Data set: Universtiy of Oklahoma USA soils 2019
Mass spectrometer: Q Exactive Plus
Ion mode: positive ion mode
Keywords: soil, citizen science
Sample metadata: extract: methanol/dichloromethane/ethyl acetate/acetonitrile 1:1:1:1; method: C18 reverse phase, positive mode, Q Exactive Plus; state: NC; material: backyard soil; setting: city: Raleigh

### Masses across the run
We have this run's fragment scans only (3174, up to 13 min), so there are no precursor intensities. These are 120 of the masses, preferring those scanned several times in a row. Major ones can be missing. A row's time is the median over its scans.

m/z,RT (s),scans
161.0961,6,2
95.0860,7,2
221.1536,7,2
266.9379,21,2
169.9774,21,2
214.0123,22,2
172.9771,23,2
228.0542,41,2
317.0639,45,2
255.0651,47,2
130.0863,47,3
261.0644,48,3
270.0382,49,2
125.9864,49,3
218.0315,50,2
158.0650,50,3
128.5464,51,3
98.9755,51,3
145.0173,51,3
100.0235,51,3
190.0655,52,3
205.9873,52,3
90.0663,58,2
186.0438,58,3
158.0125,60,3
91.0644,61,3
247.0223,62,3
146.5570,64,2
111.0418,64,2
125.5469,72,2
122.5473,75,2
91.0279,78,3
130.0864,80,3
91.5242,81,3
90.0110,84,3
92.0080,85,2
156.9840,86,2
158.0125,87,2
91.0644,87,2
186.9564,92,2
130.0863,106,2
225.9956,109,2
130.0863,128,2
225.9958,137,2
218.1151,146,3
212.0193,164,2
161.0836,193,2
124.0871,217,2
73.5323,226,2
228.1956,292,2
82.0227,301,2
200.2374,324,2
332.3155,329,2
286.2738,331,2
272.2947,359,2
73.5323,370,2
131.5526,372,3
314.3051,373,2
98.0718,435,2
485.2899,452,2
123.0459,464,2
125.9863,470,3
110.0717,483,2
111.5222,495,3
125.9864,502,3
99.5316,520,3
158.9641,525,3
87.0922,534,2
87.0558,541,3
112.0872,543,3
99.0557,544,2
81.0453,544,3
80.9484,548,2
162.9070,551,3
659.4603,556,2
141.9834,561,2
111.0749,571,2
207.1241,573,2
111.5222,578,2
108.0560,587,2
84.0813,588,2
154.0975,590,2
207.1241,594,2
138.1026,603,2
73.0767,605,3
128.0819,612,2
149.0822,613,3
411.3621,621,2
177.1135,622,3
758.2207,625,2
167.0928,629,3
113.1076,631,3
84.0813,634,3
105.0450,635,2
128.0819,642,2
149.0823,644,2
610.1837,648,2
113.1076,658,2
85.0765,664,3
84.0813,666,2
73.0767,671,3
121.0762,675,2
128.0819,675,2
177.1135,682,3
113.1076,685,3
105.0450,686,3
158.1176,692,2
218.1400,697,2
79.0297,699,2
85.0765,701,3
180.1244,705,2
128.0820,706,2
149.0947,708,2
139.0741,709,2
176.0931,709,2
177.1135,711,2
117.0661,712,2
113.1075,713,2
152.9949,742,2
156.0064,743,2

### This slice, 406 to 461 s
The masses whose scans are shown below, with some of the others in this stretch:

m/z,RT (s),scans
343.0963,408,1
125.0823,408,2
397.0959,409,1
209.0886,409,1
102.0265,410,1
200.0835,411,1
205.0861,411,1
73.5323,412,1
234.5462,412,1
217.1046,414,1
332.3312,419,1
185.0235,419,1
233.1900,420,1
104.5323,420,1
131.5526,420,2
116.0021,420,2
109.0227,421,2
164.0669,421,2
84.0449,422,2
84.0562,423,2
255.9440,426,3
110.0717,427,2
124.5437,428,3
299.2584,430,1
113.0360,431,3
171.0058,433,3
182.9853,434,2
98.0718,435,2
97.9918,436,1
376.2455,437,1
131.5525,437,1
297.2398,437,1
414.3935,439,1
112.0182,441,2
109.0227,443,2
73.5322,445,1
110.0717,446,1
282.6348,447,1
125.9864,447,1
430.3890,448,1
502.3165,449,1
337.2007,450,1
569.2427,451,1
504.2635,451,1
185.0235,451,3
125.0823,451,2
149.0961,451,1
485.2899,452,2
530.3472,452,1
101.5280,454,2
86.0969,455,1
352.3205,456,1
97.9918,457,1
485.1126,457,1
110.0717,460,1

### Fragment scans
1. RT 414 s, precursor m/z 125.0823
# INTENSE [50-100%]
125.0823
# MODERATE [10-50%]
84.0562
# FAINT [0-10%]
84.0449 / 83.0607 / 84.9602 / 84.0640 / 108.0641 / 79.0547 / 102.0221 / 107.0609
Fragments with one fitting formula: 84.0449 C4H6NO+, 83.0607 C4H7N2+, 79.0547 C6H7+. Often a marker: 84.0449 (glutamate or glutamine fragment); isomers are possible.

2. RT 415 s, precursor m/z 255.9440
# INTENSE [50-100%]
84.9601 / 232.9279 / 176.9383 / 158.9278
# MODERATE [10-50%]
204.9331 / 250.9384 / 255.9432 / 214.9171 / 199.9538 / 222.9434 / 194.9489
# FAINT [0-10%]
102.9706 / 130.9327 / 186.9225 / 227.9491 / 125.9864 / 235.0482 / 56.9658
Likely inorganic or metal-containing ion.

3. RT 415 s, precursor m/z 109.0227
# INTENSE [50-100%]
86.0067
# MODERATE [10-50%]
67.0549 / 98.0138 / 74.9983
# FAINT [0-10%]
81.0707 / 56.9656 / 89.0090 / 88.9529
No confident match or formula.

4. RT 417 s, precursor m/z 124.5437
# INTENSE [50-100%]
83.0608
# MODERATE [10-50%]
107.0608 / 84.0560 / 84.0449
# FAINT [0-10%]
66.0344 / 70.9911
Not annotated.

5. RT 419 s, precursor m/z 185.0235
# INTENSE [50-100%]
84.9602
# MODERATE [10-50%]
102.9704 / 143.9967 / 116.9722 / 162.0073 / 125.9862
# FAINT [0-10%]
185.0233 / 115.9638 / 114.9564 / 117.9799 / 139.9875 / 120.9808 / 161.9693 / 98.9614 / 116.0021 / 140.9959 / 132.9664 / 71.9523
Reads as calcium adduct ion (CaC5H9N2O3+).

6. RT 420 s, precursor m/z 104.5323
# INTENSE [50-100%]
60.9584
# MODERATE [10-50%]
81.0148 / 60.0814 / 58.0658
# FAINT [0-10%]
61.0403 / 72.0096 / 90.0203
No confident match or formula.

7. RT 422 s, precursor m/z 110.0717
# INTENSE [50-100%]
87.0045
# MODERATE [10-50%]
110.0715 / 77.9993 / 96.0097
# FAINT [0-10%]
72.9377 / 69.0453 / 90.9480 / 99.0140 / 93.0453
Best ion formula, uncertain: C5H8N3+. A better scan would help confirm this. Some main peaks are unassigned, so the spectrum may be mixed.

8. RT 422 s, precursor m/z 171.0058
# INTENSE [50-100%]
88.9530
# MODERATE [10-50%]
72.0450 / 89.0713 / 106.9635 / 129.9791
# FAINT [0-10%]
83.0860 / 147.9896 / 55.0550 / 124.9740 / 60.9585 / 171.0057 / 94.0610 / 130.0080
Ion formula C8H4NaO3+; adduct and structure open. Another ion of the same compound would help confirm this. Some main peaks are unassigned, so the spectrum may be mixed.

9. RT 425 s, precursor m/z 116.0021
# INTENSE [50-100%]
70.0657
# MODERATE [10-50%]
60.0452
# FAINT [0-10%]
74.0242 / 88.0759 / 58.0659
No confident match or formula.

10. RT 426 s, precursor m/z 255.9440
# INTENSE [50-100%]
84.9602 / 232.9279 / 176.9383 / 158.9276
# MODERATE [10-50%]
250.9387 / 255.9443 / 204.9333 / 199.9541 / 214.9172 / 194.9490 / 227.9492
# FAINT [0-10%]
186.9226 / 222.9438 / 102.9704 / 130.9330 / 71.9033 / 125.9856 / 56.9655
Likely inorganic or metal-containing ion.

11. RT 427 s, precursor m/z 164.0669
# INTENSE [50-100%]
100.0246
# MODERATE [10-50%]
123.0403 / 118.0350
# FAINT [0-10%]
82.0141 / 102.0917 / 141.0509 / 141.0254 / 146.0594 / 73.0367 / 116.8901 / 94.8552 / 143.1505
Reads as magnesium adduct ion (MgC6H10N3O+).

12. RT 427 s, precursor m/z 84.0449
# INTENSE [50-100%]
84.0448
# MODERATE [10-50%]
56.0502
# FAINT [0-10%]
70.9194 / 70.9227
Ion formula C4H6NO+; adduct and structure open. A better scan would help confirm this.
Peak formulas, by exact mass: 56.0502: C3H6N+ loss of CO; 84.0448: C4H6NO+ precursor

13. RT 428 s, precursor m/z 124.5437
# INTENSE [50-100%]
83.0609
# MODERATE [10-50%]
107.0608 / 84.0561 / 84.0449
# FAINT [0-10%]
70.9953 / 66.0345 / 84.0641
Not annotated.

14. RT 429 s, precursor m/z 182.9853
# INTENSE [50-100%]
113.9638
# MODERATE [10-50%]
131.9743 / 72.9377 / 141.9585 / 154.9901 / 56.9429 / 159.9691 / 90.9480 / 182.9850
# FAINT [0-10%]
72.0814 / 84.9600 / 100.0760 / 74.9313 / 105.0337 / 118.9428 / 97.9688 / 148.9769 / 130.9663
Likely inorganic or metal-containing ion.

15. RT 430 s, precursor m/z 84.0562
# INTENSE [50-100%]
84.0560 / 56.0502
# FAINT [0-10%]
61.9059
Best ion formula, uncertain: C3H6N3+. A better scan would help confirm this.

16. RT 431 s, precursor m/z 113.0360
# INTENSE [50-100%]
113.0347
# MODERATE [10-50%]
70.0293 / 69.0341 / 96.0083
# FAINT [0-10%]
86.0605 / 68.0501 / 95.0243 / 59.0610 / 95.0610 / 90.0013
[M+H]+ of C4H4N2O2; best candidate, uncertain: Uracil, O=c1cc[nH]c(=O)[nH]1.
Peak formulas, by exact mass: 70.0293: C3H4NO+ loss of HNCO; 95.0243: C4H3N2O+ loss of H2O; 96.0083: C4H2NO2+ loss of NH3; 113.0347: C4H5N2O2+ precursor
Possible structures for C4H4N2O2 [M+H]+ (probability): 52% Uracil, O=c1cc[nH]c(=O)[nH]1; 48% none of these

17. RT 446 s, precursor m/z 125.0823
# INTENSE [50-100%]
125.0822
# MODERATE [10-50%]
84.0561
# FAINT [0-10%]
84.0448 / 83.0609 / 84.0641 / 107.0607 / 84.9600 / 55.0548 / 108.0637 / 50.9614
Fragments with one fitting formula: 84.0448 C4H6NO+, 83.0609 C4H7N2+, 55.0548 C4H7+. Often a marker: 84.0448 (glutamate or glutamine fragment); isomers are possible.

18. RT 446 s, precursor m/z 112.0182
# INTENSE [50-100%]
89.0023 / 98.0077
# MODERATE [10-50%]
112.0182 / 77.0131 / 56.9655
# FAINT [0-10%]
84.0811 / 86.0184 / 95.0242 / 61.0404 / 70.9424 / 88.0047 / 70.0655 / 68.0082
No annotation.

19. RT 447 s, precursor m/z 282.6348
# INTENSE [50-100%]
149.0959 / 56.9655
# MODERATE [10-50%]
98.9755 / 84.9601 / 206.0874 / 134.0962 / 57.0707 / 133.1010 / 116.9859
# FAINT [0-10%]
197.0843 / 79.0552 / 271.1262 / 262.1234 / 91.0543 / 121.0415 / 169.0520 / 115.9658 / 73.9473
Fragments with one fitting formula: 79.0552 C6H7+, 57.0707 C4H9+.

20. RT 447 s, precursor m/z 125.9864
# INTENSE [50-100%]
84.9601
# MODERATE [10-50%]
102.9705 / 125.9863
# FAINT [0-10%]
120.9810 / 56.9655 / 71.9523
Reads as calcium adduct ion (CaC3H4NO2+).

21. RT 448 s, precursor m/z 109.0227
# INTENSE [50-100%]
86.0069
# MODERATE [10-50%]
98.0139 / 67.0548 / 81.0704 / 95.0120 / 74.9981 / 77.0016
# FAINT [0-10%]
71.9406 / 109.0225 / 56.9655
Not annotated.

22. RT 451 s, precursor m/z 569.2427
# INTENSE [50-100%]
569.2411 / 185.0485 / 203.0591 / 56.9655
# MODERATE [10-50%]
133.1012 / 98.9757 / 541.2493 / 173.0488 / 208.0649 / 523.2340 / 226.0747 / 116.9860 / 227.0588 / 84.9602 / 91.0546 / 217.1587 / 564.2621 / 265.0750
Precursor loses CO to 541.2493. Fragments with one fitting formula: 133.1012 C10H13+, 91.0546 C7H7+. Often a marker: 91.0546 (benzyl or tropylium); isomers are possible.

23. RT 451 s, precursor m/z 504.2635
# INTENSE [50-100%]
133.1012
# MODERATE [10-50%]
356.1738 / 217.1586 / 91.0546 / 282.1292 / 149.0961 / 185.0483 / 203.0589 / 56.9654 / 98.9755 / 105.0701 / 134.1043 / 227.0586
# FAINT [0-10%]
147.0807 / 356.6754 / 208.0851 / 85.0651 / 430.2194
Fragments with one fitting formula: 133.1012 C10H13+, 105.0701 C8H9+, 91.0546 C7H7+. Often a marker: 91.0546 (benzyl or tropylium); isomers are possible.

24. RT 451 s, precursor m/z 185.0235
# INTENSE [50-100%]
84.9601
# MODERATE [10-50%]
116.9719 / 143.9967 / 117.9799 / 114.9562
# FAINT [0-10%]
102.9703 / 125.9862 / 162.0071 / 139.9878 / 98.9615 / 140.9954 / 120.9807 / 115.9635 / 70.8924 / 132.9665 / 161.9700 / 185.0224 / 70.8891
Likely inorganic or metal-containing ion.

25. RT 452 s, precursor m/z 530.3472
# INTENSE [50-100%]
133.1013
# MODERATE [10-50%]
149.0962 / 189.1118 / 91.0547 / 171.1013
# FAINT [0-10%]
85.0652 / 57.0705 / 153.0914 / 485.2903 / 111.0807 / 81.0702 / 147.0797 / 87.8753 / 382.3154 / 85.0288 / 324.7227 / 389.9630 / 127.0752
Ion C31H48NO6+, likely [M+NH4]+ of C31H44O6; structure open. Likely class: Benzene and substituted derivatives.
Peak formulas, by exact mass: 57.0705: C4H9+; 85.0652: C5H9O+; 91.0547: C7H7+; 133.1013: C10H13+; 149.0962: C10H13O+; 153.0914: C9H13O2+; 171.1013: C9H15O3+; 189.1118: C9H17O4+; 485.2903: C29H41O6+ loss of C2H7N

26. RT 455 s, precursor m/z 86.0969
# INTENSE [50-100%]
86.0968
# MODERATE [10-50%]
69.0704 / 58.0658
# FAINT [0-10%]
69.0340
Ion C5H12N+, likely [M+H]+ of C5H11N; structure open.
Peak formulas, by exact mass: 58.0658: C3H8N+ loss of C2H4; 69.0704: C5H9+ loss of NH3; 86.0968: C5H12N+ precursor
Possible structures for C5H11N [M+H]+ (probability): 20% Piperidine, C1CCNCC1; 10% 3-methylbutan-1-imine, CC(C)CC=N; 4% 2-methylbutan-1-imine, CCC(C)C=N; 66% none of these

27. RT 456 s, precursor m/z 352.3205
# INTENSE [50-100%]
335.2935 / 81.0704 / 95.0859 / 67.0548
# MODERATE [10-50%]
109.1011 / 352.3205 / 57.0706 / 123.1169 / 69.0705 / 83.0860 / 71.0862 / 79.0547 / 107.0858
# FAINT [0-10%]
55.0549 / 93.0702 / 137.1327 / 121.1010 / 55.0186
Tentatively the lipid FA 22:3 (C22H38O2, [M+NH4]+).
Peak formulas, by exact mass: 55.0186: C3H3O+; 55.0549: C4H7+; 57.0706: C4H9+; 67.0548: C5H7+; 69.0705: C5H9+; 71.0862: C5H11+; 79.0547: C6H7+; 81.0704: C6H9+; 83.0860: C6H11+; 93.0702: C7H9+; 95.0859: C7H11+; 107.0858: C8H11+; 109.1011: C8H13+; 121.1010: C9H13+; 123.1169: C9H15+; 137.1327: C10H17+; 335.2935: C22H39O2+ loss of NH3; 352.3205: C22H42NO2+ precursor

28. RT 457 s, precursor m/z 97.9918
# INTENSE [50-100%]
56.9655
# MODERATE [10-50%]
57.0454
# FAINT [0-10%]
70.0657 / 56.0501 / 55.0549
Likely inorganic or metal-containing ion. A better scan would help confirm this.

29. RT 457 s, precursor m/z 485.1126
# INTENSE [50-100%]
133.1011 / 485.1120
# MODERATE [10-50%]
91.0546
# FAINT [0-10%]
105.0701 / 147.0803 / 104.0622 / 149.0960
Best ion formula, uncertain: C23H21F3N2NaO3S+. Another ion of the same compound would help confirm this.
Peak formulas, by exact mass: 105.0701: C8H9+; 133.1011: C10H13+; 485.1120: C23H21F3N2NaO3S+ precursor

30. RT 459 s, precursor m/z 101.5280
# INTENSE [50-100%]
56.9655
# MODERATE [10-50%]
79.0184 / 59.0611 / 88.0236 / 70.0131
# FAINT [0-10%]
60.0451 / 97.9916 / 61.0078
No confident match or formula.

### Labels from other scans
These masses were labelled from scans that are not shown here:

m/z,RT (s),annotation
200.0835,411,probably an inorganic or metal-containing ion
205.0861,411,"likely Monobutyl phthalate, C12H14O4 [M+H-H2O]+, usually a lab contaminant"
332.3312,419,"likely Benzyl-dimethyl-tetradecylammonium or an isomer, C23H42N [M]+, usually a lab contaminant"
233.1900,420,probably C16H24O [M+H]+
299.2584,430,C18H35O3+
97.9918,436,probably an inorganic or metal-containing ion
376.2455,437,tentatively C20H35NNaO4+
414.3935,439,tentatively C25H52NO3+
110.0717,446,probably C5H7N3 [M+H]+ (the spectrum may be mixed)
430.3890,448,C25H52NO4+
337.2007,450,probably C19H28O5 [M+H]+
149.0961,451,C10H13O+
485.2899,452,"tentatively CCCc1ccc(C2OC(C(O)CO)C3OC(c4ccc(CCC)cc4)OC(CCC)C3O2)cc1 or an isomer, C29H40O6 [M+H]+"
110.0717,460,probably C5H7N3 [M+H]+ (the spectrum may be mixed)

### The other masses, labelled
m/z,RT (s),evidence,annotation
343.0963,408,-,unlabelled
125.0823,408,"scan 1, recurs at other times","unlabelled (perhaps background, or a peak's tail)"
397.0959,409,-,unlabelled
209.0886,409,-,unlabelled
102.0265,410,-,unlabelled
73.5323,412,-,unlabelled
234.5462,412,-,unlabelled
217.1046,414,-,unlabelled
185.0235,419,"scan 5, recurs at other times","probably a calcium adduct ion (perhaps background, or a peak's tail)"
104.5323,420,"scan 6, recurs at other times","unlabelled (perhaps background, or a peak's tail)"
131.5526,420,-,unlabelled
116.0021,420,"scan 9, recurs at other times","unlabelled (perhaps background, or a peak's tail)"
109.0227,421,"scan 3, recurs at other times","unlabelled (perhaps background, or a peak's tail)"
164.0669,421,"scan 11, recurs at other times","probably a magnesium adduct ion (perhaps background, or a peak's tail)"
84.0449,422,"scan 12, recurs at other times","probably C4H6NO+ (perhaps background, or a peak's tail)"
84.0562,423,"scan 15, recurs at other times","tentatively C3H6N3+ (perhaps background, or a peak's tail)"
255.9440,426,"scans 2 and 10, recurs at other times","probably an inorganic or metal-containing ion (perhaps background, or a peak's tail)"
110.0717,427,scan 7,tentatively C5H8N3+ (the spectrum may be mixed)
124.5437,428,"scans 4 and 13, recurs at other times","unlabelled (perhaps background, or a peak's tail)"
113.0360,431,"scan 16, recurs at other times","tentatively Uracil, C4H4N2O2 [M+H]+ (perhaps background, or a peak's tail)"
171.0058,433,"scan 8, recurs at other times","probably C8H4NaO3+ (the spectrum may be mixed) (perhaps background, or a peak's tail)"
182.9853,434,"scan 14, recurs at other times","probably an inorganic or metal-containing ion (perhaps background, or a peak's tail)"
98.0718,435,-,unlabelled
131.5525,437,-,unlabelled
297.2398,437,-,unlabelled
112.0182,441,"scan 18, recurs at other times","unlabelled (perhaps background, or a peak's tail)"
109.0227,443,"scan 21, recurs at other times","unlabelled (perhaps background, or a peak's tail)"
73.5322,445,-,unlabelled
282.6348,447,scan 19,unlabelled
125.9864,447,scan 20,probably a calcium adduct ion
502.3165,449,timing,probably [M+NH4]+ of the molecule that gives 485.2899 (C29H40O6)
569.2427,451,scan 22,unlabelled
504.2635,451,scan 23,unlabelled
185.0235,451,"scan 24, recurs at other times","probably an inorganic or metal-containing ion (perhaps background, or a peak's tail)"
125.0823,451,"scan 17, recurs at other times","unlabelled (perhaps background, or a peak's tail)"
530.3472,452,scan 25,probably C31H44O6 [M+NH4]+
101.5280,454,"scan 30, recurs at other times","unlabelled (perhaps background, or a peak's tail)"
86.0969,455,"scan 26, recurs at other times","probably C5H11N [M+H]+ (perhaps background, or a peak's tail)"
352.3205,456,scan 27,"tentatively FA 22:3, C22H38O2 [M+NH4]+"
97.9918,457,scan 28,probably an inorganic or metal-containing ion
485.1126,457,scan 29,tentatively C23H21F3N2NaO3S+

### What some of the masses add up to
- At 452 s, 2 masses probably come from one molecule, tentatively CCCc1ccc(C2OC(C(O)CO)C3OC(c4ccc(CCC)cc4)OC(CCC)C3O2)cc1 or an isomer (C29H40O6): 485.2899 [M+H]+ and 502.3165 [M+NH4]+.